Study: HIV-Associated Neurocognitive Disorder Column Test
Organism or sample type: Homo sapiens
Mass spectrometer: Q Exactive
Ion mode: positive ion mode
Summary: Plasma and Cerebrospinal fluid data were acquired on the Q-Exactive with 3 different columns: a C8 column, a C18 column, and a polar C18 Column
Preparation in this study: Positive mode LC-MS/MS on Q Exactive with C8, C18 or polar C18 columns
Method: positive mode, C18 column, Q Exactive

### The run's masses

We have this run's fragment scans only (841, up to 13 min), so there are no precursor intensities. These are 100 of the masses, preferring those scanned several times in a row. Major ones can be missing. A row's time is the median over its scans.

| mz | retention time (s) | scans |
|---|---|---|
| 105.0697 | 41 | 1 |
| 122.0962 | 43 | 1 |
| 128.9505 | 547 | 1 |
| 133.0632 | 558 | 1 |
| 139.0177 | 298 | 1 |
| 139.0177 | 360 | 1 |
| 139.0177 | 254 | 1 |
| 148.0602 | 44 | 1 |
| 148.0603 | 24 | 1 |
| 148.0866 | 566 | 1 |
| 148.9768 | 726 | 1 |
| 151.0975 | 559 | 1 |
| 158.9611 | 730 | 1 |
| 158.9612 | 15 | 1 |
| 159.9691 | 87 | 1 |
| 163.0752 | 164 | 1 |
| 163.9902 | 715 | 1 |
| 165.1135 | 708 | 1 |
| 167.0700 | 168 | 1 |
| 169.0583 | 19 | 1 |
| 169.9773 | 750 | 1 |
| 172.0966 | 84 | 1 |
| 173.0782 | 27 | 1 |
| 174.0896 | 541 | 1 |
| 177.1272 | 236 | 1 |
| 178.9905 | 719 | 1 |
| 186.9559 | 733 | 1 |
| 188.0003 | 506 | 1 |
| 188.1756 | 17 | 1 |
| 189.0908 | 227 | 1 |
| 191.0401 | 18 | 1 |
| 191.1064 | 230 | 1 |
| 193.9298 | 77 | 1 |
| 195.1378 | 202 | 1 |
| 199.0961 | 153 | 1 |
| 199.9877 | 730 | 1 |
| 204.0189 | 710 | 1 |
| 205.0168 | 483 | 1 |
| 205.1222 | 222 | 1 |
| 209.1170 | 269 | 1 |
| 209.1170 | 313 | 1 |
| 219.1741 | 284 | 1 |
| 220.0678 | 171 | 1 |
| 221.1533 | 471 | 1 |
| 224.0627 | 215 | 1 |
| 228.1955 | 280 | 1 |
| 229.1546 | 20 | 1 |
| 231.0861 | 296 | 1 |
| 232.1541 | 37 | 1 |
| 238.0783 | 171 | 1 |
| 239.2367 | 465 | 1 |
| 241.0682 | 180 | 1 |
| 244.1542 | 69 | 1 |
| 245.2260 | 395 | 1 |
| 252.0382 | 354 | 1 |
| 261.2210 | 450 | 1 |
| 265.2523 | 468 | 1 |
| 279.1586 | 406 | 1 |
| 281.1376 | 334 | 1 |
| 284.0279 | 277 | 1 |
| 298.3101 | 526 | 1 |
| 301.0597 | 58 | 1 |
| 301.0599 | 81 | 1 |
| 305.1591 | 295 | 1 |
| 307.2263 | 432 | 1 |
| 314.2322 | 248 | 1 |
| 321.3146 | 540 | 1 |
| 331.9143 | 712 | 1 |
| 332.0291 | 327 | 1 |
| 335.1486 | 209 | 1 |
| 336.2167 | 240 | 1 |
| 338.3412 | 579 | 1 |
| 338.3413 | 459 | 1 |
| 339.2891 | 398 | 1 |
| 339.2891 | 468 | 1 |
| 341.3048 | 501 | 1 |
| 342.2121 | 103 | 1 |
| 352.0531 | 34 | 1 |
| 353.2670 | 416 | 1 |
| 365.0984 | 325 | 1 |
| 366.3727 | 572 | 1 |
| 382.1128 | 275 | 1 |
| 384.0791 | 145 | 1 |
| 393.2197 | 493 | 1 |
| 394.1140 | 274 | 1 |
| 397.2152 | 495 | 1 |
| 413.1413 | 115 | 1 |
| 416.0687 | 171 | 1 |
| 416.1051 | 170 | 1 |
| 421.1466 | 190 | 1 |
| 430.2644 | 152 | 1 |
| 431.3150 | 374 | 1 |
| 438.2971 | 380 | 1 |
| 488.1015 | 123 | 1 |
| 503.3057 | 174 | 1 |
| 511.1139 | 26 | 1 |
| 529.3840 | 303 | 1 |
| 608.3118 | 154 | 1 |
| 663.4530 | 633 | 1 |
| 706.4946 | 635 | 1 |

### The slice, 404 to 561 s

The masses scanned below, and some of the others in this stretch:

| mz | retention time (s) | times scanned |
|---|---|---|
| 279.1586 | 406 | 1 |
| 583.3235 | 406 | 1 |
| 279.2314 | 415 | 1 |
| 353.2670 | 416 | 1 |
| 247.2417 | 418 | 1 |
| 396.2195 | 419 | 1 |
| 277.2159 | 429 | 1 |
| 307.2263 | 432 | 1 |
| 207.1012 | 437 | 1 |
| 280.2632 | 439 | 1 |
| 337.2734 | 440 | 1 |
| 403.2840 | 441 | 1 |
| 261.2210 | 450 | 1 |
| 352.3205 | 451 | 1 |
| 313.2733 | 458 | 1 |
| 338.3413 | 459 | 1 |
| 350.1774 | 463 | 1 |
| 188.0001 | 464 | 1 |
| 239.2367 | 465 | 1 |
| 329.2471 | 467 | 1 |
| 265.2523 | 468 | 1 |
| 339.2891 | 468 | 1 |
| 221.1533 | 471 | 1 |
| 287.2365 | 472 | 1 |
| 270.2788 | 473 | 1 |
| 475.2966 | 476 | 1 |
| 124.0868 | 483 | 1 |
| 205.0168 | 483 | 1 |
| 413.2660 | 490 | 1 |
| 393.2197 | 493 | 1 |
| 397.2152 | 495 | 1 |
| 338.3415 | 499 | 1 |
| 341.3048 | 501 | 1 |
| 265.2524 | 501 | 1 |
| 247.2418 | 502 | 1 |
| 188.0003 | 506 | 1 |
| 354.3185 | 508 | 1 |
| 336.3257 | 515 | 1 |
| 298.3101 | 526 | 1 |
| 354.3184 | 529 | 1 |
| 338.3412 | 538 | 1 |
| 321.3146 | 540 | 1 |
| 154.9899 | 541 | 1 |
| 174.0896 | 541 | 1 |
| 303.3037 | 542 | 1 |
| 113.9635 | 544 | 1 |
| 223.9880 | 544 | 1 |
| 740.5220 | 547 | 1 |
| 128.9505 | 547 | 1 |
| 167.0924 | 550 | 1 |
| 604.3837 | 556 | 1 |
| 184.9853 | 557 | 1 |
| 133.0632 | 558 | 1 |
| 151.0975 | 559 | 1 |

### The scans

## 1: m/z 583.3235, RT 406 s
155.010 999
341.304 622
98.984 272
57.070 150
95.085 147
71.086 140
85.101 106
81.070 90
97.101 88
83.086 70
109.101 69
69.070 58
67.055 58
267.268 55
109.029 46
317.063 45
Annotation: Probably LPI 18:0, C27H53O12P, as [M+H-H2O]+. Estimated probability 0.84.
Fragment ions: 341.304 C21H41O3+; 317.063 C9H18O10P+; 267.268 C18H35O+; 155.010 C3H8O5P+; 109.101 C8H13+; 109.029 C6H5O2+; 98.984 H4O4P+; 97.101 C7H13+; 95.085 C7H11+; 85.101 C6H13+; 83.086 C6H11+; 81.070 C6H9+; 71.086 C5H11+; 69.070 C5H9+; 67.055 C5H7+; 57.070 C4H9+

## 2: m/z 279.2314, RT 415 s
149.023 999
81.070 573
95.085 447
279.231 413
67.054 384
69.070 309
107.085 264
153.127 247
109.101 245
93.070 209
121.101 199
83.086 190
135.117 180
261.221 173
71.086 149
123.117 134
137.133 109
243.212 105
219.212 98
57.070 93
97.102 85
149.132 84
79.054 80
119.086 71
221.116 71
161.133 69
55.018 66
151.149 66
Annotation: Ion formula C18H31O2+; adduct and structure open. Estimated probability 1.00. Class: Fatty Acyls.
Fragment ions: 279.231 C18H31O2+ precursor; 261.221 C18H29O+ (loss of H2O); 161.133 C12H17+ (loss of C6H14O2); 153.127 C10H17O+ (loss of C8H14O); 149.132 C11H17+ (loss of C7H14O2); 137.133 C10H17+ (loss of C8H14O2); 135.117 C10H15+ (loss of C8H16O2); 123.117 C9H15+ (loss of C9H16O2); 121.101 C9H13+ (loss of C9H18O2); 119.086 C9H11+ (loss of C9H20O2); 109.101 C8H13+ (loss of C10H18O2); 107.085 C8H11+ (loss of C10H20O2); 97.102 C7H13+ (loss of C11H18O2); 95.085 C7H11+ (loss of C11H20O2); 93.070 C7H9+ (loss of C11H22O2); 83.086 C6H11+ (loss of C12H20O2); 81.070 C6H9+ (loss of C12H22O2); 79.054 C6H7+; 71.086 C5H11+; 69.070 C5H9+; 67.054 C5H7+; 57.070 C4H9+; 55.018 C3H3O+

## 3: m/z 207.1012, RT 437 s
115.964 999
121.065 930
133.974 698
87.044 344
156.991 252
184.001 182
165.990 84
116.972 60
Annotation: Tentative composition C12H15O3+. Much of the strong signal is not assigned to this ion.

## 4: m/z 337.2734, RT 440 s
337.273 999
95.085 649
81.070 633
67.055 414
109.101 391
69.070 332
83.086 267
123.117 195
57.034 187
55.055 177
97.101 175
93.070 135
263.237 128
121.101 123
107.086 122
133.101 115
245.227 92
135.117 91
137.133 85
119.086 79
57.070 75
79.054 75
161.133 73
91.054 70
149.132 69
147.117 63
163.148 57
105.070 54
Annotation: Probably MG 18:2, C21H38O4, as [M+H-H2O]+. Estimated probability 0.70.
Fragment ions: 337.273 C21H37O3+ precursor; 263.237 C18H31O+ (loss of C3H6O2); 245.227 C18H29+ (loss of C3H8O3); 163.148 C12H19+ (loss of C9H18O3); 161.133 C12H17+ (loss of C9H20O3); 149.132 C11H17+ (loss of C10H20O3); 147.117 C11H15+ (loss of C10H22O3); 137.133 C10H17+; 135.117 C10H15+; 133.101 C10H13+; 123.117 C9H15+; 121.101 C9H13+; 119.086 C9H11+; 109.101 C8H13+; 107.086 C8H11+; 105.070 C8H9+; 97.101 C7H13+; 95.085 C7H11+; 93.070 C7H9+; 91.054 C7H7+; 83.086 C6H11+; 81.070 C6H9+; 79.054 C6H7+; 69.070 C5H9+; 67.055 C5H7+; 57.070 C4H9+; 57.034 C3H5O+; 55.055 C4H7+

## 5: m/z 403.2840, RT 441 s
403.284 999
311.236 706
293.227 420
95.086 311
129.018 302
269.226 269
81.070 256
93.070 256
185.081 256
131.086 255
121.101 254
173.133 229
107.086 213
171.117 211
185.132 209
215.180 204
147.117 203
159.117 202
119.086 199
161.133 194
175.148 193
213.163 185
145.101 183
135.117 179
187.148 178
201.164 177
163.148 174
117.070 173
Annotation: Ion formula C25H39O4+; adduct and structure open. Estimated probability 0.99.
Fragment ions: 403.284 C25H39O4+ precursor; 293.227 C22H29+; 269.226 C20H29+ (loss of C5H10O4); 215.180 C16H23+ (loss of C9H16O4); 213.163 C16H21+ (loss of C9H18O4); 201.164 C15H21+; 187.148 C14H19+; 185.132 C14H17+; 185.081 C9H13O4+; 175.148 C13H19+; 173.133 C13H17+; 171.117 C13H15+; 163.148 C12H19+; 161.133 C12H17+; 159.117 C12H15+; 147.117 C11H15+; 145.101 C11H13+; 135.117 C10H15+; 131.086 C10H11+; 129.018 C5H5O4+; 121.101 C9H13+; 119.086 C9H11+; 117.070 C9H9+; 107.086 C8H11+; 95.086 C7H11+; 93.070 C7H9+; 81.070 C6H9+

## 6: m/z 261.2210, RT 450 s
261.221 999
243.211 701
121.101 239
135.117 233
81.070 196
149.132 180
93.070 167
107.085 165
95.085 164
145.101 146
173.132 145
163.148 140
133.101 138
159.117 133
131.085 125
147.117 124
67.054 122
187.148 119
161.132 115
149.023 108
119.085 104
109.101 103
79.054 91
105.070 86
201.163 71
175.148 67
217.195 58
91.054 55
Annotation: A weak lead: FA 18:3, C18H30O2, [M+H-H2O]+. Estimated probability 0.58.
Fragment ions: 261.221 C18H29O+ precursor; 243.211 C18H27+ (loss of H2O); 217.195 C16H25+ (loss of C2H4O); 201.163 C15H21+ (loss of C3H8O); 187.148 C14H19+ (loss of C4H10O); 175.148 C13H19+ (loss of C5H10O); 173.132 C13H17+ (loss of C5H12O); 163.148 C12H19+ (loss of C6H10O); 161.132 C12H17+ (loss of C6H12O); 159.117 C12H15+ (loss of C6H14O); 149.132 C11H17+ (loss of C7H12O); 147.117 C11H15+ (loss of C7H14O); 145.101 C11H13+ (loss of C7H16O); 135.117 C10H15+ (loss of C8H14O); 133.101 C10H13+ (loss of C8H16O); 131.085 C10H11+ (loss of C8H18O); 121.101 C9H13+ (loss of C9H16O); 119.085 C9H11+ (loss of C9H18O); 109.101 C8H13+ (loss of C10H16O); 107.085 C8H11+ (loss of C10H18O); 105.070 C8H9+ (loss of C10H20O); 95.085 C7H11+ (loss of C11H18O); 93.070 C7H9+ (loss of C11H20O); 91.054 C7H7+ (loss of C11H22O); 81.070 C6H9+ (loss of C12H20O); 79.054 C6H7+ (loss of C12H22O); 67.054 C5H7+ (loss of C13H22O)

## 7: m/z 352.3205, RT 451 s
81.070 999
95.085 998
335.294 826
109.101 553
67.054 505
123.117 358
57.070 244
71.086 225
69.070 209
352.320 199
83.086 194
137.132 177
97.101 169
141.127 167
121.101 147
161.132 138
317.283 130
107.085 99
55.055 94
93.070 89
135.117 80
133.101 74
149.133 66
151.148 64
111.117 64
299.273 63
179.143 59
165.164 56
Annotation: A weak lead: FA 22:3, C22H38O2, [M+NH4]+. Estimated probability 0.54.
Fragment ions: 352.320 C22H42NO2+ precursor; 335.294 C22H39O2+ (loss of NH3); 317.283 C22H37O+ (loss of H2O + NH3); 299.273 C22H35+ (loss of 2 H2O + NH3); 179.143 C12H19O+ (loss of C10H23NO); 165.164 C12H21+ (loss of C10H21NO2); 161.132 C12H17+; 151.148 C11H19+; 149.133 C11H17+; 141.127 C9H17O+; 137.132 C10H17+; 135.117 C10H15+; 133.101 C10H13+; 123.117 C9H15+; 121.101 C9H13+; 111.117 C8H15+; 109.101 C8H13+; 107.085 C8H11+; 97.101 C7H13+; 95.085 C7H11+; 93.070 C7H9+; 83.086 C6H11+; 81.070 C6H9+; 71.086 C5H11+; 69.070 C5H9+; 67.054 C5H7+; 57.070 C4H9+; 55.055 C4H7+

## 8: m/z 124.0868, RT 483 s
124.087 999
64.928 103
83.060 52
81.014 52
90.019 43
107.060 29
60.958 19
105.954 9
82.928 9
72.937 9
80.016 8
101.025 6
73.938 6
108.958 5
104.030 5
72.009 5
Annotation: Ion formula C6H10N3+; adduct and structure open.

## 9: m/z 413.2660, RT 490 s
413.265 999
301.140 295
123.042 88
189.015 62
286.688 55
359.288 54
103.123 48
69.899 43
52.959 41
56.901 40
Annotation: Tentatively Dioctyl Phthalate, CCCCCCCCOC(=O)c1ccccc1C(=O)OCCCCCCCC or a related isomer (C24H38O4, [M+Na]+). Estimated probability 0.55. Class: Benzene and substituted derivatives.
Fragment ions: 413.265 C24H38NaO4+ precursor; 301.140 C16H22NaO4+ (loss of C8H16); 189.015 C8H6NaO4+; 123.042 C5H8NaO2+

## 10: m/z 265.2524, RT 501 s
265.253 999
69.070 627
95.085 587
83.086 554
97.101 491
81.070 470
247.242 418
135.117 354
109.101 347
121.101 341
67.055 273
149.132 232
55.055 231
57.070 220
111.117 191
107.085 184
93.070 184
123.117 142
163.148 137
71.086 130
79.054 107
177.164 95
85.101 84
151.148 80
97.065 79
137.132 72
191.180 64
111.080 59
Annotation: Lipid FA 18:1 (C18H34O2, [M+H-H2O]+), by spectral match. The chain is known only by its carbons and double bonds. Class: fatty acid.
Fragment ions: 265.253 C18H33O+ precursor; 247.242 C18H31+ (loss of H2O); 191.180 C14H23+ (loss of C4H10O); 177.164 C13H21+ (loss of C5H12O); 163.148 C12H19+ (loss of C6H14O); 151.148 C11H19+ (loss of C7H14O); 149.132 C11H17+ (loss of C7H16O); 137.132 C10H17+ (loss of C8H16O); 135.117 C10H15+ (loss of C8H18O); 123.117 C9H15+ (loss of C9H18O); 121.101 C9H13+ (loss of C9H20O); 111.117 C8H15+ (loss of C10H18O); 111.080 C7H11O+ (loss of C11H22); 109.101 C8H13+ (loss of C10H20O); 107.085 C8H11+ (loss of C10H22O); 97.101 C7H13+ (loss of C11H20O); 97.065 C6H9O+ (loss of C12H24); 95.085 C7H11+ (loss of C11H22O); 93.070 C7H9+ (loss of C11H24O); 85.101 C6H13+ (loss of C12H20O); 83.086 C6H11+ (loss of C12H22O); 81.070 C6H9+ (loss of C12H24O); 79.054 C6H7+ (loss of C12H26O); 71.086 C5H11+ (loss of C13H22O); 69.070 C5H9+ (loss of C13H24O); 67.055 C5H7+ (loss of C13H26O); 57.070 C4H9+; 55.055 C4H7+

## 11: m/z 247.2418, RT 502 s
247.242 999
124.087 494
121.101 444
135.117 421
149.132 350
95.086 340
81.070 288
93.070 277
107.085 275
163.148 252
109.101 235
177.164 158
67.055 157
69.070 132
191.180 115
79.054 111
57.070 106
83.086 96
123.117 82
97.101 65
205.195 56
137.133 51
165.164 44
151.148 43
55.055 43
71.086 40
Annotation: Comes out with scan 10, and together they fit one molecule, C18H34O2, as [M+H-H2O]+ there and [M+H-2H2O]+ here. So this ion is probably C18H31+.
Fragment ions: 247.242 C18H31+ precursor; 205.195 C15H25+ (loss of C3H6); 191.180 C14H23+ (loss of C4H8); 177.164 C13H21+ (loss of C5H10); 165.164 C12H21+ (loss of C6H10); 163.148 C12H19+ (loss of C6H12); 151.148 C11H19+ (loss of C7H12); 149.132 C11H17+ (loss of C7H14); 137.133 C10H17+ (loss of C8H14); 135.117 C10H15+ (loss of C8H16); 123.117 C9H15+ (loss of C9H16); 121.101 C9H13+ (loss of C9H18); 109.101 C8H13+ (loss of C10H18); 107.085 C8H11+ (loss of C10H20); 97.101 C7H13+ (loss of C11H18); 95.086 C7H11+ (loss of C11H20); 93.070 C7H9+ (loss of C11H22); 83.086 C6H11+ (loss of C12H20); 81.070 C6H9+ (loss of C12H22); 79.054 C6H7+ (loss of C12H24); 71.086 C5H11+ (loss of C13H20); 69.070 C5H9+ (loss of C13H22); 67.055 C5H7+ (loss of C13H24); 57.070 C4H9+ (loss of C14H22); 55.055 C4H7+ (loss of C14H24)

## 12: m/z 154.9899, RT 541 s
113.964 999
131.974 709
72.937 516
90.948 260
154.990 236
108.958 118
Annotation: Reads as inorganic or metal-containing ion. Estimated probability 0.80.

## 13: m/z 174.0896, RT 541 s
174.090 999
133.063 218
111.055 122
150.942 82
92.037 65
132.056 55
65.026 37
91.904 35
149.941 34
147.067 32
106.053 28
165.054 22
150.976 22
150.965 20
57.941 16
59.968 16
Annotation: Fragments with one fitting formula: 132.056 C7H6N3+. Formula: undetermined. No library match.

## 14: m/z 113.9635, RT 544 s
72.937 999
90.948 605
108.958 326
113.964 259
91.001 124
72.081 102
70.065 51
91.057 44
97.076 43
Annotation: Likely iron adduct ion: FeC2H4NO+. Estimated probability 0.97.

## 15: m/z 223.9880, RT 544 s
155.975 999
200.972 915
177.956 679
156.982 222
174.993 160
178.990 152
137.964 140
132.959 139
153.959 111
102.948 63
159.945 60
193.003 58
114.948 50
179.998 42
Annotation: Reads as inorganic or metal-containing ion. Estimated probability 0.80.

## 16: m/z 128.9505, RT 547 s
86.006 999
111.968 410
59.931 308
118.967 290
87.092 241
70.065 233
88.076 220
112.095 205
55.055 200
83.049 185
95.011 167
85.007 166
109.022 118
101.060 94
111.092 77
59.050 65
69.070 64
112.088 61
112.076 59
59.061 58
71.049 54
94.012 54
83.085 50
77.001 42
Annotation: Formula: undetermined. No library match.

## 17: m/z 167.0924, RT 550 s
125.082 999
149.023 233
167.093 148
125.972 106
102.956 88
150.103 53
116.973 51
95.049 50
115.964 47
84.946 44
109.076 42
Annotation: Tentative composition C7H11N4O+. Another ion of the same compound would help confirm this. Estimated probability 0.78.
Fragment ions: 167.093 C7H11N4O+ precursor; 125.082 C5H9N4+ (loss of C2H2O); 109.076 C6H9N2+ (loss of CH2N2O)

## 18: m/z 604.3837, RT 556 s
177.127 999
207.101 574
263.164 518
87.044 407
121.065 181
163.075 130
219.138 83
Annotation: Likely Cc1cc(CCC(=O)OCCOCCOCCOC(=O)CCc2cc(C)c(O)c(C(C)(C)C)c2)cc(C(C)(C)C)c1O (C34H50O8, [M+NH4]+). Estimated probability 0.85. Class: Benzene and substituted derivatives.
Possible structures for C34H50O8 [M+NH4]+ (probability): 0.85 Cc1cc(CCC(=O)OCCOCCOCCOC(=O)CCc2cc(C)c(O)c(C(C)(C)C)c2)cc(C(C)(C)C)c1O; 0.15 other
Fragment ions: 263.164 C16H23O3+ from *CCOC(=O)CCc1cc(C)c(O)c(C(C)(C)C)c1; 219.138 C14H19O2+ from *C(=O)CCc1cc(C)c(O)c(C(C)(C)C)c1; 207.101 C12H15O3+; 177.127 C12H17O+ from *Cc1cc(C)c(O)c(C(C)(C)C)c1; 163.075 C10H11O2+; 121.065 C8H9O+; 87.044 C4H7O2+

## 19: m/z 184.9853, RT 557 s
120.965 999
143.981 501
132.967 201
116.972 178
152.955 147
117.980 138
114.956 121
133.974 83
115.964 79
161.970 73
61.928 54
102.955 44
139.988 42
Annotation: Reads as inorganic or metal-containing ion. Estimated probability 0.80.

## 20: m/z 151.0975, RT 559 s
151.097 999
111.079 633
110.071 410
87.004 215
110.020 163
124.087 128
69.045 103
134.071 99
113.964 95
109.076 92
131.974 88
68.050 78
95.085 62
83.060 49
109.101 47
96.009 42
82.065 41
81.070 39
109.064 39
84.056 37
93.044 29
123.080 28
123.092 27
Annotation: Tentative composition C7H11N4+. Estimated probability 0.88.
Fragment ions: 151.097 C7H11N4+ precursor; 134.071 C7H8N3+ (loss of NH3); 124.087 C6H10N3+ (loss of HCN); 110.071 C5H8N3+ (loss of C2H3N); 109.076 C6H9N2+ (loss of CH2N2); 93.044 C5H5N2+ (loss of C2H6N2); 84.056 C3H6N3+ (loss of C4H5N); 83.060 C4H7N2+ (loss of C3H4N2); 82.065 C5H8N+ (loss of C2H3N3); 69.045 C3H5N2+ (loss of C4H6N2); 68.050 C4H6N+ (loss of C3H5N3)

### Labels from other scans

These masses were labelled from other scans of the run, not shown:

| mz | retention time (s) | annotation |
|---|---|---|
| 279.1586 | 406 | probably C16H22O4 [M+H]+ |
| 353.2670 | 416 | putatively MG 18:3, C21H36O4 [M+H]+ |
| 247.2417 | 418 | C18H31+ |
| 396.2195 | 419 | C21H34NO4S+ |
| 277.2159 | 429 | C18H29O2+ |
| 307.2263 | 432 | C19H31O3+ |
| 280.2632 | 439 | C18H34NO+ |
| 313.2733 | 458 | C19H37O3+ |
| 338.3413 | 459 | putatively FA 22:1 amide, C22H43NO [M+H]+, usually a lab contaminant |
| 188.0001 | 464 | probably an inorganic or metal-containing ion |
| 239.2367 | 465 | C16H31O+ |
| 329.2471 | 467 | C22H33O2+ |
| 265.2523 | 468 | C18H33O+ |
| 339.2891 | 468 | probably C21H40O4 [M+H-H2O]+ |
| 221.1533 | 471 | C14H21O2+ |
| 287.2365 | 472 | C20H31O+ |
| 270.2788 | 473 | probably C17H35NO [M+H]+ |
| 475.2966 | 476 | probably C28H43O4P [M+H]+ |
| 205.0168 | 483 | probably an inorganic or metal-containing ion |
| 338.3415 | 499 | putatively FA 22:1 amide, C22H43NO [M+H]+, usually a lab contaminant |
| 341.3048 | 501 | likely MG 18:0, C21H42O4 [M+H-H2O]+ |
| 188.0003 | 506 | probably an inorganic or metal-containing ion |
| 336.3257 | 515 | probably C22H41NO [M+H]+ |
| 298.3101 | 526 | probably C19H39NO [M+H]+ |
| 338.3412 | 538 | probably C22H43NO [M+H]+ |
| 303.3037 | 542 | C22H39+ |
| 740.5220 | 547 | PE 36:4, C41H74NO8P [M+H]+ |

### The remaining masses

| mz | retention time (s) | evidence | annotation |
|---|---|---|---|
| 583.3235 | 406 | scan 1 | likely LPI 18:0, C27H53O12P [M+H-H2O]+ |
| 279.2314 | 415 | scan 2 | C18H31O2+ |
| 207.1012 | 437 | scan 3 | tentatively C12H15O3+ (the spectrum may be mixed) |
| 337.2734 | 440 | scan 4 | likely MG 18:2, C21H38O4 [M+H-H2O]+ |
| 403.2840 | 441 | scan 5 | C25H39O4+ |
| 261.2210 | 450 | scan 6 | tentatively FA 18:3, C18H30O2 [M+H-H2O]+ |
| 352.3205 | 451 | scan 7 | tentatively FA 22:3, C22H38O2 [M+NH4]+ |
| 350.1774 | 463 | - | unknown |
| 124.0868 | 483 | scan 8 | probably C6H10N3+ |
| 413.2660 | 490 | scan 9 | tentatively Dioctyl Phthalate or an isomer, C24H38O4 [M+Na]+, usually a lab contaminant |
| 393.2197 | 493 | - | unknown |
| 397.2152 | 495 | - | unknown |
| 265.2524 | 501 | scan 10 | putatively FA 18:1, C18H34O2 [M+H-H2O]+ |
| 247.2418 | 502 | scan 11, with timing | probably [M+H-2H2O]+ of the molecule that gives 265.2524 (putatively FA 18:1) |
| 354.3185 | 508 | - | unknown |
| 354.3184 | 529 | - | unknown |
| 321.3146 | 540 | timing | probably [M+H-NH3]+ of the molecule that gives 338.3412 (C22H43NO) |
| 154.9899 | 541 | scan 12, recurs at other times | probably an inorganic or metal-containing ion (perhaps background, or a peak's tail) |
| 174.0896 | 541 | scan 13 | unknown |
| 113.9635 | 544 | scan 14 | probably an iron adduct ion |
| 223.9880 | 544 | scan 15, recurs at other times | probably an inorganic or metal-containing ion (perhaps background, or a peak's tail) |
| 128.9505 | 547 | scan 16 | unknown |
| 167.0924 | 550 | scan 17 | tentatively C7H11N4O+ |
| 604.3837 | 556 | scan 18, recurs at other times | likely Cc1cc(CCC(=O)OCCOCCOCCOC(=O)CCc2cc(C)c(O)c(C(C)(C)C)c2)cc(C(C)(C)C)c1O, C34H50O8 [M+NH4]+, usually a lab contaminant (perhaps background, or a peak's tail) |
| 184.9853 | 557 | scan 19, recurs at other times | probably an inorganic or metal-containing ion (perhaps background, or a peak's tail) |
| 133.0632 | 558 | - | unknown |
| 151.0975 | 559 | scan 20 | tentatively C7H11N4+ |

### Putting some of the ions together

- At 501 s, 2 masses probably come from one molecule, putatively FA 18:1 (C18H34O2): 265.2524 [M+H-H2O]+ and 247.2418 [M+H-2H2O]+.
- At 538 s, 2 masses probably come from one molecule, C22H43NO: 338.3412 [M+H]+ and 321.3146 [M+H-NH3]+.